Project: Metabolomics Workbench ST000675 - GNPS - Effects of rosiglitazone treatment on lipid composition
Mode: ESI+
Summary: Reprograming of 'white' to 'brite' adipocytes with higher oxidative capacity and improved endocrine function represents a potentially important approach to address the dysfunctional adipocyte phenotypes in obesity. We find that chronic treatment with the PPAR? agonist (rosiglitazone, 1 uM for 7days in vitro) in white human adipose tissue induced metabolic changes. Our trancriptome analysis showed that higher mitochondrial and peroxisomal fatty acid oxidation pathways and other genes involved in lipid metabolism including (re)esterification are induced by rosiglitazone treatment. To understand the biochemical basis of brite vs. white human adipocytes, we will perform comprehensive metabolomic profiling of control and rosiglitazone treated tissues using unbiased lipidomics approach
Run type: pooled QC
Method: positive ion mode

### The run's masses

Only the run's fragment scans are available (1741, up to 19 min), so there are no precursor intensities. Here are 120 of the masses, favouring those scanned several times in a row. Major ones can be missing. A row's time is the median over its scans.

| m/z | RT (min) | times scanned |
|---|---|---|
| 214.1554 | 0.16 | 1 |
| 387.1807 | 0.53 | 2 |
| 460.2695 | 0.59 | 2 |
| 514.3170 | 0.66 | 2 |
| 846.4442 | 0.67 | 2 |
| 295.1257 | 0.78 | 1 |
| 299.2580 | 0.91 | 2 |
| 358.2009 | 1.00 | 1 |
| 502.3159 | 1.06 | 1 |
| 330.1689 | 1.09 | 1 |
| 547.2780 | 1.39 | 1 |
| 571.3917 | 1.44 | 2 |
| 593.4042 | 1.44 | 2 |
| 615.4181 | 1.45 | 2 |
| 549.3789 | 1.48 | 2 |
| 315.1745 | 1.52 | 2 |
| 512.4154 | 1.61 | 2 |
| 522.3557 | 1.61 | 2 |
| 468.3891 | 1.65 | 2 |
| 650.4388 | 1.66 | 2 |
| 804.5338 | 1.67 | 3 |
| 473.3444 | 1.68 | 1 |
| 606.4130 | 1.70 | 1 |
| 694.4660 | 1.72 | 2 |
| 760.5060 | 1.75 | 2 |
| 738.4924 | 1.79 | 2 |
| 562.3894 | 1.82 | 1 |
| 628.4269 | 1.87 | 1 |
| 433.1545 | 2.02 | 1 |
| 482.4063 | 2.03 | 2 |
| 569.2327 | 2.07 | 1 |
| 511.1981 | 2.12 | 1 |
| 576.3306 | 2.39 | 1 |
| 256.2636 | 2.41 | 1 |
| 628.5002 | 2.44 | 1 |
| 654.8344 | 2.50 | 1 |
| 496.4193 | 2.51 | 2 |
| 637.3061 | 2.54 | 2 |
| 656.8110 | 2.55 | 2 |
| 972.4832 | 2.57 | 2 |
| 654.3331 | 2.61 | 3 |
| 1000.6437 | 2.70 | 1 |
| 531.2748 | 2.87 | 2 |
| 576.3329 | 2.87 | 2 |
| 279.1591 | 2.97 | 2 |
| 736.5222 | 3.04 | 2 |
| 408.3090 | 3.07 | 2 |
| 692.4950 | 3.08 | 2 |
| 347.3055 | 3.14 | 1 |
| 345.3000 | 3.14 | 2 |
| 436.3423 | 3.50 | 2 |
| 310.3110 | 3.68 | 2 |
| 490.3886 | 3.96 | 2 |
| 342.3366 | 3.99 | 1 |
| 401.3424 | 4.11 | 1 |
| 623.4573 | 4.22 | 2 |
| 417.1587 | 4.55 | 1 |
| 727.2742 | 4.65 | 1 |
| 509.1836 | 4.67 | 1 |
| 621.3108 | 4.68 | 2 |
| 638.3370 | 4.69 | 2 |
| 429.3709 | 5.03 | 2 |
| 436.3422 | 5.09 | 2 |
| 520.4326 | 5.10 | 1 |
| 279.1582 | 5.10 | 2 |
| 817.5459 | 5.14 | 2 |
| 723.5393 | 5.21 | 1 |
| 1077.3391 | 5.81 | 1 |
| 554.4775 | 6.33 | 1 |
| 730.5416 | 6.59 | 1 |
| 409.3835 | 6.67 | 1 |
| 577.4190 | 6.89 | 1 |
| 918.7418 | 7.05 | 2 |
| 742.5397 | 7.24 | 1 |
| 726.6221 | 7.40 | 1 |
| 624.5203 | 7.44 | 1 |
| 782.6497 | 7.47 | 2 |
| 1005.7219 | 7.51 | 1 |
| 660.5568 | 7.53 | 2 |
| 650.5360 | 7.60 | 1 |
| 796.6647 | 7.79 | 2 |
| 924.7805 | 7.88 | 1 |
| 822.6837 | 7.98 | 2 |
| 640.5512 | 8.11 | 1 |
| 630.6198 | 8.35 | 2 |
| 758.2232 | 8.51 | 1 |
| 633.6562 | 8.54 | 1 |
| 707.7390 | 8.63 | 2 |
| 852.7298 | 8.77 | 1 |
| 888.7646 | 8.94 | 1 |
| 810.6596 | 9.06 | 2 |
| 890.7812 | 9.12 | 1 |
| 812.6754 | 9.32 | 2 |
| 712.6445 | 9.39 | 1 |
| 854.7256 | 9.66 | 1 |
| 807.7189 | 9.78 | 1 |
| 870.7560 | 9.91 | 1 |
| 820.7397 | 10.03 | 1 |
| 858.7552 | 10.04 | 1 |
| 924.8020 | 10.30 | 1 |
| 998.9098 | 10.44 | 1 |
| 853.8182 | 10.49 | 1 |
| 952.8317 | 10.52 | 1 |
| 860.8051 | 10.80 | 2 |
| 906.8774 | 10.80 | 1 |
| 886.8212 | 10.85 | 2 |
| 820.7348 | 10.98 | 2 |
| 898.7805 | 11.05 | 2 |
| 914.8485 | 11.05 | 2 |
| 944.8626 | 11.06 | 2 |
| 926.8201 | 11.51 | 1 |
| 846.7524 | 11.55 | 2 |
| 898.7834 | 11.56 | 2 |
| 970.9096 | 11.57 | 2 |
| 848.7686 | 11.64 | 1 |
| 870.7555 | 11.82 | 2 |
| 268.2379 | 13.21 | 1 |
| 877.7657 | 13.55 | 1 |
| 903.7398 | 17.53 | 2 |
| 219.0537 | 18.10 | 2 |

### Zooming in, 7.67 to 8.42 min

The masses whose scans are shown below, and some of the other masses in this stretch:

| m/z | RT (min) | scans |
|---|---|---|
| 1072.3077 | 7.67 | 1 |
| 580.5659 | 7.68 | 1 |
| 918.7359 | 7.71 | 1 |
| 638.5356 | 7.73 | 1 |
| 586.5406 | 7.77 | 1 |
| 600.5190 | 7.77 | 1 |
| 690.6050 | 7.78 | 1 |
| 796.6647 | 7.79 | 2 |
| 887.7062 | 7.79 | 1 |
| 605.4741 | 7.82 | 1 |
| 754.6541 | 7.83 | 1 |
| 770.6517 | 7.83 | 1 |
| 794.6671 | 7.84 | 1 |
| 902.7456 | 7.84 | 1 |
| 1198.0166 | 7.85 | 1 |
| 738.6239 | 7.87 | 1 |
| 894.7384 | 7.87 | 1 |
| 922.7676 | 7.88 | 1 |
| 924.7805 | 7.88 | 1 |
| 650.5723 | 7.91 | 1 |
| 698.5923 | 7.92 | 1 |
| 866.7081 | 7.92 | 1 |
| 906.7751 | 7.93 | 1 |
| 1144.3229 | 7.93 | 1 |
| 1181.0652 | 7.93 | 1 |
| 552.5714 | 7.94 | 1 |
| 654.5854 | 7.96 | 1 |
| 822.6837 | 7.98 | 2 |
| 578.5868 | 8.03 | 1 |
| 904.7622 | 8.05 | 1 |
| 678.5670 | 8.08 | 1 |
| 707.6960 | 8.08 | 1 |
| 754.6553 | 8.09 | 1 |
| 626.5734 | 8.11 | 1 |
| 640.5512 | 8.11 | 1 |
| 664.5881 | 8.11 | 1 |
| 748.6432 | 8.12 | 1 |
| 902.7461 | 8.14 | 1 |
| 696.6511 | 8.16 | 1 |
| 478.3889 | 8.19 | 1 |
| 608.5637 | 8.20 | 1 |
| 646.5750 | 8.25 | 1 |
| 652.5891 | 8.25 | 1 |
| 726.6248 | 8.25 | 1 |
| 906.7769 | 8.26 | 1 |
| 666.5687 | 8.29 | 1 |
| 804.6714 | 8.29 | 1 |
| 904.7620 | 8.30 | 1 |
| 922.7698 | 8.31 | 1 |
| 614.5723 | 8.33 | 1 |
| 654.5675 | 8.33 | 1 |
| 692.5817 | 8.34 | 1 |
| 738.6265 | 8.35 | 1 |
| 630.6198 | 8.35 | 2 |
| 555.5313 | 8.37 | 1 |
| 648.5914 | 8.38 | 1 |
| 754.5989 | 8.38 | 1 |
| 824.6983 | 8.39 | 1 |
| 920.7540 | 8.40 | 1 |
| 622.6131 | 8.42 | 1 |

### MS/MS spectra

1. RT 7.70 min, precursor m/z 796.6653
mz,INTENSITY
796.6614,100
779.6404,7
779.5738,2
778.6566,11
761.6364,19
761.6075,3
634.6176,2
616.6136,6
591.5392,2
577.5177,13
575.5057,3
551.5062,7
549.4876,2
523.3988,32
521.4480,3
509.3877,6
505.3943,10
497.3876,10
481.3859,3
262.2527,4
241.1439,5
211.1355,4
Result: A weak lead: HexCer 41:2;O2, C47H89NO8, [M+H]+.
Assigned peaks: m/z 211.1355 C15H17N+•; m/z 241.1439 C13H21O4+; m/z 262.2527 C18H32N+; m/z 497.3876 C29H53O6+; m/z 509.3877 C30H53O6+; m/z 523.3988 C31H55O6+; m/z 549.4876 C35H65O4+; m/z 551.5062 C35H67O4+; m/z 575.5057 C37H67O4+; m/z 577.5177 C37H69O4+; m/z 591.5392 C38H71O4+; m/z 634.6176 C41H80NO3+; m/z 761.6364 C47H85O7+; m/z 778.6566 C47H88NO7+; m/z 779.6404 C47H87O8+; m/z 796.6614 C47H90NO8+ (precursor)

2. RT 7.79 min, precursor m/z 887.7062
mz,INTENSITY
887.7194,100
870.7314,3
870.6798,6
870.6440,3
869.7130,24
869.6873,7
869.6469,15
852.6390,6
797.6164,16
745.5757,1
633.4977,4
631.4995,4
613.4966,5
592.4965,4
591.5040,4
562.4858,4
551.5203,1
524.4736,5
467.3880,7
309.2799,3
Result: Best ion formula, uncertain: C53H95N2O8+. This ion alone may not settle the call.
Assigned peaks: m/z 309.2799 C20H37O2+; m/z 524.4736 C35H60N2O+•; m/z 551.5203 C39H67O+; m/z 562.4858 C35H64NO4+; m/z 592.4965 C36H66NO5+; m/z 613.4966 C38H65N2O4+; m/z 633.4977 C38H67NO6+•; m/z 745.5757 C44H77N2O7+; m/z 797.6164 C49H83NO7+•; m/z 870.6798 C53H92NO8+; m/z 887.7194 C53H95N2O8+ (precursor)

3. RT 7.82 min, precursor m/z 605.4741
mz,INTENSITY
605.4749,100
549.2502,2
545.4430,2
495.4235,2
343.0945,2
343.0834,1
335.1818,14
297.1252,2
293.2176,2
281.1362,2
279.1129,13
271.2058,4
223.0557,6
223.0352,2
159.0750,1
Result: Ion formula C35H66NaO6+; adduct and structure open. This ion alone may not settle the call.

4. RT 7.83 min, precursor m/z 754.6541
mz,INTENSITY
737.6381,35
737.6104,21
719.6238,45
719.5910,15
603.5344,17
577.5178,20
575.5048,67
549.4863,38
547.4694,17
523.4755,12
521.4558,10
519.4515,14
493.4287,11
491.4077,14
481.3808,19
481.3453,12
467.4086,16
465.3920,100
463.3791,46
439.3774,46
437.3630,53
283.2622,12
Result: Best ion formula, uncertain: C45H88NO7+.
Assigned peaks: m/z 283.2622 C18H35O2+; m/z 437.3630 C27H49O4+; m/z 439.3774 C27H51O4+; m/z 465.3920 C29H53O4+; m/z 467.4086 C29H55O4+; m/z 481.3808 C28H51NO5+•; m/z 493.4287 C31H57O4+; m/z 521.4558 C33H61O4+; m/z 523.4755 C33H63O4+; m/z 549.4863 C35H65O4+; m/z 577.5178 C37H69O4+; m/z 719.6238 C45H83O6+

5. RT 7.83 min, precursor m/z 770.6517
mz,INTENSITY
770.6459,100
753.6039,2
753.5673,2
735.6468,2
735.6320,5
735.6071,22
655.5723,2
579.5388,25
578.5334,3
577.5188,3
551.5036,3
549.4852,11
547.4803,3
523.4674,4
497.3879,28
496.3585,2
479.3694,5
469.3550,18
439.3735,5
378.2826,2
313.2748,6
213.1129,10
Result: C45H88NO8+; most likely C45H84O8 as [M+NH4]+. No structure assigned. Class: Glycerolipids.
Assigned peaks: m/z 213.1129 C11H17O4+; m/z 313.2748 C19H37O3+; m/z 378.2826 C26H36NO+; m/z 469.3550 C27H49O6+; m/z 497.3879 C29H53O6+; m/z 549.4852 C35H65O4+; m/z 551.5036 C35H67O4+; m/z 577.5188 C37H69O4+; m/z 579.5388 C37H71O4+; m/z 655.5723 C43H75O4+; m/z 770.6459 C45H88NO8+ (precursor)

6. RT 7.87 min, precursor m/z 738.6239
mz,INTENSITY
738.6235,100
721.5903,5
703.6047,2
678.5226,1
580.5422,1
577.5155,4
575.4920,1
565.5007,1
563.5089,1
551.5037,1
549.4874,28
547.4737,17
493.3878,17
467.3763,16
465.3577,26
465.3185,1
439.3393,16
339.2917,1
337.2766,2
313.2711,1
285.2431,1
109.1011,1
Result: Best ion formula, uncertain: C44H84NO7+.
Assigned peaks: m/z 465.3577 C28H49O5+; m/z 467.3763 C28H51O5+; m/z 493.3878 C30H53O5+; m/z 547.4737 C35H63O4+; m/z 549.4874 C35H65O4+; m/z 738.6235 C44H84NO7+ (precursor)

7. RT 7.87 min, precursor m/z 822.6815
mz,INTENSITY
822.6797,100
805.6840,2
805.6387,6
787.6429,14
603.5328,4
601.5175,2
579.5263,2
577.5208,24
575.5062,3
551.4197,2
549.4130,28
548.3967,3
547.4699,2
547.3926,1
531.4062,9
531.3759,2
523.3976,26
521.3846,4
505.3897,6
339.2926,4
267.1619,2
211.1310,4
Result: Best ion formula, uncertain: C49H92NO8+.
Assigned peaks: m/z 505.3897 C31H53O5+; m/z 521.3846 C31H53O6+; m/z 523.3976 C31H55O6+; m/z 547.4699 C35H63O4+; m/z 549.4130 C33H57O6+; m/z 575.5062 C37H67O4+; m/z 577.5208 C37H69O4+; m/z 601.5175 C39H69O4+; m/z 603.5328 C39H71O4+; m/z 787.6429 C49H87O7+; m/z 822.6797 C49H92NO8+ (precursor)

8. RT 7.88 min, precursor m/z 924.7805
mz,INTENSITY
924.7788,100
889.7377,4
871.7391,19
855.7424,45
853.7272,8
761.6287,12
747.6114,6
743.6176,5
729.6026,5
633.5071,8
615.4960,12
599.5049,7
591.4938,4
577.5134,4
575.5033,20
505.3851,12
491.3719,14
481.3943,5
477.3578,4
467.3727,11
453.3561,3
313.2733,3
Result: Best ion formula, uncertain: C55H104NO9+. The selected precursor is its M+2 isotope peak.

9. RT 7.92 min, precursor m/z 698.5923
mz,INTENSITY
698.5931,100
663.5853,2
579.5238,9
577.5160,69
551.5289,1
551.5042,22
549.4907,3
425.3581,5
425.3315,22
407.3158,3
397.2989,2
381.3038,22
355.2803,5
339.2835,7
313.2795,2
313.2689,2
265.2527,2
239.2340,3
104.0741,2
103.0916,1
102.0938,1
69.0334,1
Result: Best ion formula, uncertain: C41H80NO7+. Class: Glycerolipids.
Assigned peaks: m/z 381.3038 C26H39NO+•; m/z 549.4907 C35H65O4+; m/z 551.5042 C35H67O4+; m/z 577.5160 C37H69O4+; m/z 698.5931 C41H80NO7+ (precursor)

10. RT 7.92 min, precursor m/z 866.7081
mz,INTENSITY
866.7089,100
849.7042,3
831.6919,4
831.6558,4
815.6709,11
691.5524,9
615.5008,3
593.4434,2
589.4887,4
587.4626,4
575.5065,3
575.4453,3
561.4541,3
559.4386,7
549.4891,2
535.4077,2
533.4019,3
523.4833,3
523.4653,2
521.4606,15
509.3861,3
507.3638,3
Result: Best ion formula, uncertain: C48H98N3NaO6P+. This ion alone may not settle the call.
Assigned peaks: m/z 533.4019 C29H58O6P+; m/z 593.4434 C32H63N2NaO4P+; m/z 691.5524 C39H77N2NaO4P+; m/z 866.7089 C48H98N3NaO6P+ (precursor)

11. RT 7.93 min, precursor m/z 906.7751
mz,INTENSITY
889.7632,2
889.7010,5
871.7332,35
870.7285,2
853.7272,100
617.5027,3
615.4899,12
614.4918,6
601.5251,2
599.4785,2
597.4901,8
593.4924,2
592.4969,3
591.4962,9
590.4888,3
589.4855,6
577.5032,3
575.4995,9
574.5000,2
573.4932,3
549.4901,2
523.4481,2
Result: Best ion formula, uncertain: C55H104NO8+.
Assigned peaks: m/z 589.4855 C37H65O5+; m/z 591.4962 C37H67O5+; m/z 853.7272 C55H97O6+

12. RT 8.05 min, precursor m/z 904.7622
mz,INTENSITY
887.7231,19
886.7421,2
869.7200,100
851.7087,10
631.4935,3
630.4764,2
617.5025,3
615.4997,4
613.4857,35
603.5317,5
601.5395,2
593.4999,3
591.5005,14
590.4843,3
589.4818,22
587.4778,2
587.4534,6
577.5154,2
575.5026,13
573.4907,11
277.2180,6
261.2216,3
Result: Best ion formula, uncertain: C55H102NO8+.
Assigned peaks: m/z 277.2180 C18H29O2+; m/z 573.4907 C37H65O4+; m/z 575.5026 C37H67O4+; m/z 587.4534 C33H63O8+; m/z 589.4818 C37H65O5+; m/z 591.5005 C37H67O5+; m/z 603.5317 C39H71O4+; m/z 615.4997 C39H67O5+; m/z 851.7087 C55H95O6+; m/z 869.7200 C55H97O7+

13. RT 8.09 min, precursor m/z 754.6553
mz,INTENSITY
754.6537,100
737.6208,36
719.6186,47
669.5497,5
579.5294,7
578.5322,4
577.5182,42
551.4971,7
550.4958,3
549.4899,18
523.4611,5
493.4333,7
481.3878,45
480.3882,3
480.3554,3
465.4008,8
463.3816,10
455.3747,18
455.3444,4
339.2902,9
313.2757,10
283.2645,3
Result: Best ion formula, uncertain: C45H88NO7+.
Assigned peaks: m/z 283.2645 C18H35O2+; m/z 313.2757 C19H37O3+; m/z 339.2902 C21H39O3+; m/z 455.3747 C27H51O5+; m/z 480.3882 C25H54NO7+; m/z 481.3878 C29H53O5+; m/z 549.4899 C35H65O4+; m/z 577.5182 C37H69O4+; m/z 719.6186 C45H83O6+; m/z 754.6537 C45H88NO7+ (precursor)

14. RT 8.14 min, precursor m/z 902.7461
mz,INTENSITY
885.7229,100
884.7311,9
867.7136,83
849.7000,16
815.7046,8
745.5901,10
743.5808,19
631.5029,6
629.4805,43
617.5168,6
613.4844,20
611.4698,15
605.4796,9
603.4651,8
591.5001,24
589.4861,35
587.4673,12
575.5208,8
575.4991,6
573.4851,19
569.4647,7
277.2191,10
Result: Best ion formula, uncertain: C55H100NO8+.
Assigned peaks: m/z 573.4851 C37H65O4+; m/z 587.4673 C37H63O5+; m/z 589.4861 C37H65O5+; m/z 591.5001 C37H67O5+; m/z 603.4651 C37H63O6+; m/z 605.4796 C37H65O6+; m/z 613.4844 C39H65O5+; m/z 617.5168 C39H69O5+; m/z 629.4805 C39H65O6+; m/z 743.5808 C46H79O7+; m/z 745.5901 C45H79NO7+•; m/z 849.7000 C55H93O6+; m/z 867.7136 C55H95O7+; m/z 884.7311 C55H98NO7+; m/z 885.7229 C55H97O8+

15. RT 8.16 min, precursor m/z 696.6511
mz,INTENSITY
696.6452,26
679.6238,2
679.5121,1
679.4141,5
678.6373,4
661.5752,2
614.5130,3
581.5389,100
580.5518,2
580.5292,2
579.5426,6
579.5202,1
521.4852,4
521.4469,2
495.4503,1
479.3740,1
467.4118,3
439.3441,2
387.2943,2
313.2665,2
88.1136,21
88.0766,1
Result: Best ion formula, uncertain: C43H86NO5+.
Assigned peaks: m/z 678.6373 C43H84NO4+; m/z 696.6452 C43H86NO5+ (precursor)

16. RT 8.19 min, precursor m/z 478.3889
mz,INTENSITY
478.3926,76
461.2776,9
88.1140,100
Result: Best ion formula, uncertain: C29H52NO4+. A better scan would help confirm this. Some main peaks are unassigned, so the spectrum may be mixed.

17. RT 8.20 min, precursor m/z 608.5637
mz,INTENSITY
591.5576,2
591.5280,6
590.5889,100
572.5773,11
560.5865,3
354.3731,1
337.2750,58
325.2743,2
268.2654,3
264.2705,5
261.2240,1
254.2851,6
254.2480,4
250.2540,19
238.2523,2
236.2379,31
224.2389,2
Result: Ion formula C38H74NO4+; adduct and structure open.

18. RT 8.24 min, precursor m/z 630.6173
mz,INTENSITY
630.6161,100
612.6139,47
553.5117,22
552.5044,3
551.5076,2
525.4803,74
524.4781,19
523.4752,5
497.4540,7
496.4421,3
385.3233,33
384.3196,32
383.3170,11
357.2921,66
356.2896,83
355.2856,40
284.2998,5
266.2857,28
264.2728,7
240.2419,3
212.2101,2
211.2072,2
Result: Best ion formula, uncertain: C42H80NO2+.

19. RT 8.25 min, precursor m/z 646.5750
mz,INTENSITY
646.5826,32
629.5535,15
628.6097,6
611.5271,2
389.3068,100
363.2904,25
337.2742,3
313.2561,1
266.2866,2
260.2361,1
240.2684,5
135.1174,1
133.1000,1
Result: Best ion formula, uncertain: C41H76NO4+.
Assigned peaks: m/z 240.2684 C16H34N+; m/z 363.2904 C23H39O3+; m/z 389.3068 C25H41O3+; m/z 629.5535 C41H73O4+; m/z 646.5826 C41H76NO4+ (precursor)

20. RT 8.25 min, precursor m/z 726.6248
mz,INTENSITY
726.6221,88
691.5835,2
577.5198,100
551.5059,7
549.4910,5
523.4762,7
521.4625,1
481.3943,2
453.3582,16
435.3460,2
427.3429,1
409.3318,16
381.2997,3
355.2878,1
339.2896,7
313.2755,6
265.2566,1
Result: Best ion formula, uncertain: C43H84NO7+.
Assigned peaks: m/z 313.2755 C19H37O3+; m/z 339.2896 C21H39O3+; m/z 409.3318 C25H45O4+; m/z 453.3582 C27H49O5+; m/z 523.4762 C33H63O4+; m/z 549.4910 C35H65O4+; m/z 551.5059 C35H67O4+; m/z 577.5198 C37H69O4+; m/z 726.6221 C43H84NO7+ (precursor)

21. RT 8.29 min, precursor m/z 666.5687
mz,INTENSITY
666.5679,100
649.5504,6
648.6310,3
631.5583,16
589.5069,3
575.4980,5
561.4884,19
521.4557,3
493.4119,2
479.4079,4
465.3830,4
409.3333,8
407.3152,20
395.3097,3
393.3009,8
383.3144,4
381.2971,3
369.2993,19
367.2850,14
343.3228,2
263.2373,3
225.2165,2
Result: Best ion formula, uncertain: C40H76NO6+.
Assigned peaks: m/z 263.2373 C18H31O+; m/z 343.3228 C21H43O3+; m/z 367.2850 C22H39O4+; m/z 369.2993 C22H41O4+; m/z 383.3144 C23H43O4+; m/z 393.3009 C24H41O4+; m/z 407.3152 C25H43O4+; m/z 409.3333 C25H45O4+; m/z 465.3830 C28H51NO4+•; m/z 479.4079 C30H55O4+; m/z 493.4119 C30H55NO4+•; m/z 521.4557 C33H61O4+; m/z 561.4884 C36H65O4+; m/z 589.5069 C37H67NO4+•; m/z 631.5583 C40H73NO4+•; m/z 666.5679 C40H76NO6+ (precursor)

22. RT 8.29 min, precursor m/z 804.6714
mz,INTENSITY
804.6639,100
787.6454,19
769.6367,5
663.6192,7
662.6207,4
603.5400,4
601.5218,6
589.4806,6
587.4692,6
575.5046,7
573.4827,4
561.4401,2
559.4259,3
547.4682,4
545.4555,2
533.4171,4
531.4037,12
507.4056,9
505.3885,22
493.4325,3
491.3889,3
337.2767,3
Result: Neutral losses: NH3 to 787.6454, H2O + NH3 to 769.6367. No formula scored well. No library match.

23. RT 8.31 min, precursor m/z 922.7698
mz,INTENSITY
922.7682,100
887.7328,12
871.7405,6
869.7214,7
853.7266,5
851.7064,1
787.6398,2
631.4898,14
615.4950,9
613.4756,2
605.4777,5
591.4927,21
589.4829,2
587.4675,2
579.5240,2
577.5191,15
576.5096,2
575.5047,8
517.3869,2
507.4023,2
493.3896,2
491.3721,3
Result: Best ion formula, uncertain: C55H104NO9+.

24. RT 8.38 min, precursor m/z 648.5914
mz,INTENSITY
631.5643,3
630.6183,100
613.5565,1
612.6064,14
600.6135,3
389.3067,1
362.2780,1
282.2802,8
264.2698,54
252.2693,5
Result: Ion formula C39H79NNaO4+; adduct and structure open. This ion alone may not settle the call. Some main peaks are unassigned, so the spectrum may be mixed.

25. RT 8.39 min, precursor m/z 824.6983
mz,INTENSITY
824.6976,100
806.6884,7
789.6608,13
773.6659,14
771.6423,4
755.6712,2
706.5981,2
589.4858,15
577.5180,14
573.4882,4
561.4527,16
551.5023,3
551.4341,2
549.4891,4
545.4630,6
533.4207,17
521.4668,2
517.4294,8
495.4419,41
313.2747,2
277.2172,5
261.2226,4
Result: Neutral losses: H2O to 806.6884, H2O + NH3 to 789.6608. No formula scored well. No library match.

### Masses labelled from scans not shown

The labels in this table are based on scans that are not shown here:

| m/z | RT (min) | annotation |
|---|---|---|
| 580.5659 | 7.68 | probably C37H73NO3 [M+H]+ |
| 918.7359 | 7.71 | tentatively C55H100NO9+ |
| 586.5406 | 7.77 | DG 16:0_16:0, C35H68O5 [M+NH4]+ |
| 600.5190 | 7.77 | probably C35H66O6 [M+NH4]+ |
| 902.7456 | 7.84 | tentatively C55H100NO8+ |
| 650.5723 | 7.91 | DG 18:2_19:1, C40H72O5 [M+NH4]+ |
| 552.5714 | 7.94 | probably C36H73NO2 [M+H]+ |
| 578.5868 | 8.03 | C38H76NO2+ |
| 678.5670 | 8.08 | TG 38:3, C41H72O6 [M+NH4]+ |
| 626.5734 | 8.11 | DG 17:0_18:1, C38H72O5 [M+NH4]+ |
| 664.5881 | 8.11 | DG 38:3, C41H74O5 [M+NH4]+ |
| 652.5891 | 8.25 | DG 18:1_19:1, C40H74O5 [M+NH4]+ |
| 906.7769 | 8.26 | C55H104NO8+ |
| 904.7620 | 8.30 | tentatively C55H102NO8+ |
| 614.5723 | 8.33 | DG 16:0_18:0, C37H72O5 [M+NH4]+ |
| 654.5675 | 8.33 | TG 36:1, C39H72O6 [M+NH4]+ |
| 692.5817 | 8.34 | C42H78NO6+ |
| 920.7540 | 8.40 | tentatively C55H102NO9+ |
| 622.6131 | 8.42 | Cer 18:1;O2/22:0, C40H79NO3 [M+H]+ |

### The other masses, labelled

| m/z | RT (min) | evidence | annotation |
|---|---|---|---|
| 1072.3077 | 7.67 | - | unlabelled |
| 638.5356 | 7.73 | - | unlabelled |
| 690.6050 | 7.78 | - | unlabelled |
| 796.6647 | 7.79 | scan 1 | tentatively HexCer 41:2;O2, C47H89NO8 [M+H]+ |
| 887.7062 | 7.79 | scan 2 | tentatively C53H95N2O8+ |
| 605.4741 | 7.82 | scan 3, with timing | probably [M+Na]+ of the molecule that gives 600.5190 (C35H66O6) |
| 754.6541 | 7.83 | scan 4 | tentatively C45H88NO7+ |
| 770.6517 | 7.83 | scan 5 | probably C45H84O8 [M+NH4]+ |
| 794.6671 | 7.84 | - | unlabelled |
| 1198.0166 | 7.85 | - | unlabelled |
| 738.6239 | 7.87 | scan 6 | tentatively C44H84NO7+ |
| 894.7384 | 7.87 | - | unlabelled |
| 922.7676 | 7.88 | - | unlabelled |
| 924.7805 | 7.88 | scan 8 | perhaps an isotope peak of C55H104NO9+ |
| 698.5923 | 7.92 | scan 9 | tentatively C41H80NO7+ |
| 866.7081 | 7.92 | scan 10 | tentatively C48H98N3NaO6P+ |
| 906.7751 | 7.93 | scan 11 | tentatively C55H104NO8+ |
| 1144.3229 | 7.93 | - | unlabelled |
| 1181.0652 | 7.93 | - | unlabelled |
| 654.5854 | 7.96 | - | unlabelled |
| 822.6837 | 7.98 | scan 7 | tentatively C49H92NO8+ |
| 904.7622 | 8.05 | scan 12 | tentatively C55H102NO8+ |
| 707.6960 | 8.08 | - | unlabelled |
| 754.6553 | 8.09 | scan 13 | tentatively C45H88NO7+ |
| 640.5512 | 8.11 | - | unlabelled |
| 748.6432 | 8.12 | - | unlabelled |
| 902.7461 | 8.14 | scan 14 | tentatively C55H100NO8+ |
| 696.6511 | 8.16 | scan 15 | tentatively C43H86NO5+ |
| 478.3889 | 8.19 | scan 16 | tentatively C29H52NO4+ (the spectrum may be mixed) |
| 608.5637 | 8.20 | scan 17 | probably C38H74NO4+ |
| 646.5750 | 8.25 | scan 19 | tentatively C41H76NO4+ |
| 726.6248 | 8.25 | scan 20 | tentatively C43H84NO7+ |
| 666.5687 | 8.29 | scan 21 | tentatively C40H76NO6+ |
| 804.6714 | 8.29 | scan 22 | unlabelled |
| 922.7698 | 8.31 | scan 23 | tentatively C55H104NO9+ |
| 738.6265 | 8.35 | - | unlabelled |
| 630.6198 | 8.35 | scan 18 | tentatively C42H80NO2+ |
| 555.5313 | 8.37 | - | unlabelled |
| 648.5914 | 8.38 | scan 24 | probably C39H79NNaO4+ (the spectrum may be mixed) |
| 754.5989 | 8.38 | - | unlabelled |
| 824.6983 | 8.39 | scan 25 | unlabelled |

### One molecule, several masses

- At 7.77 min, 2 masses probably come from one molecule, C35H66O6: 600.5190 [M+NH4]+ and 605.4741 [M+Na]+.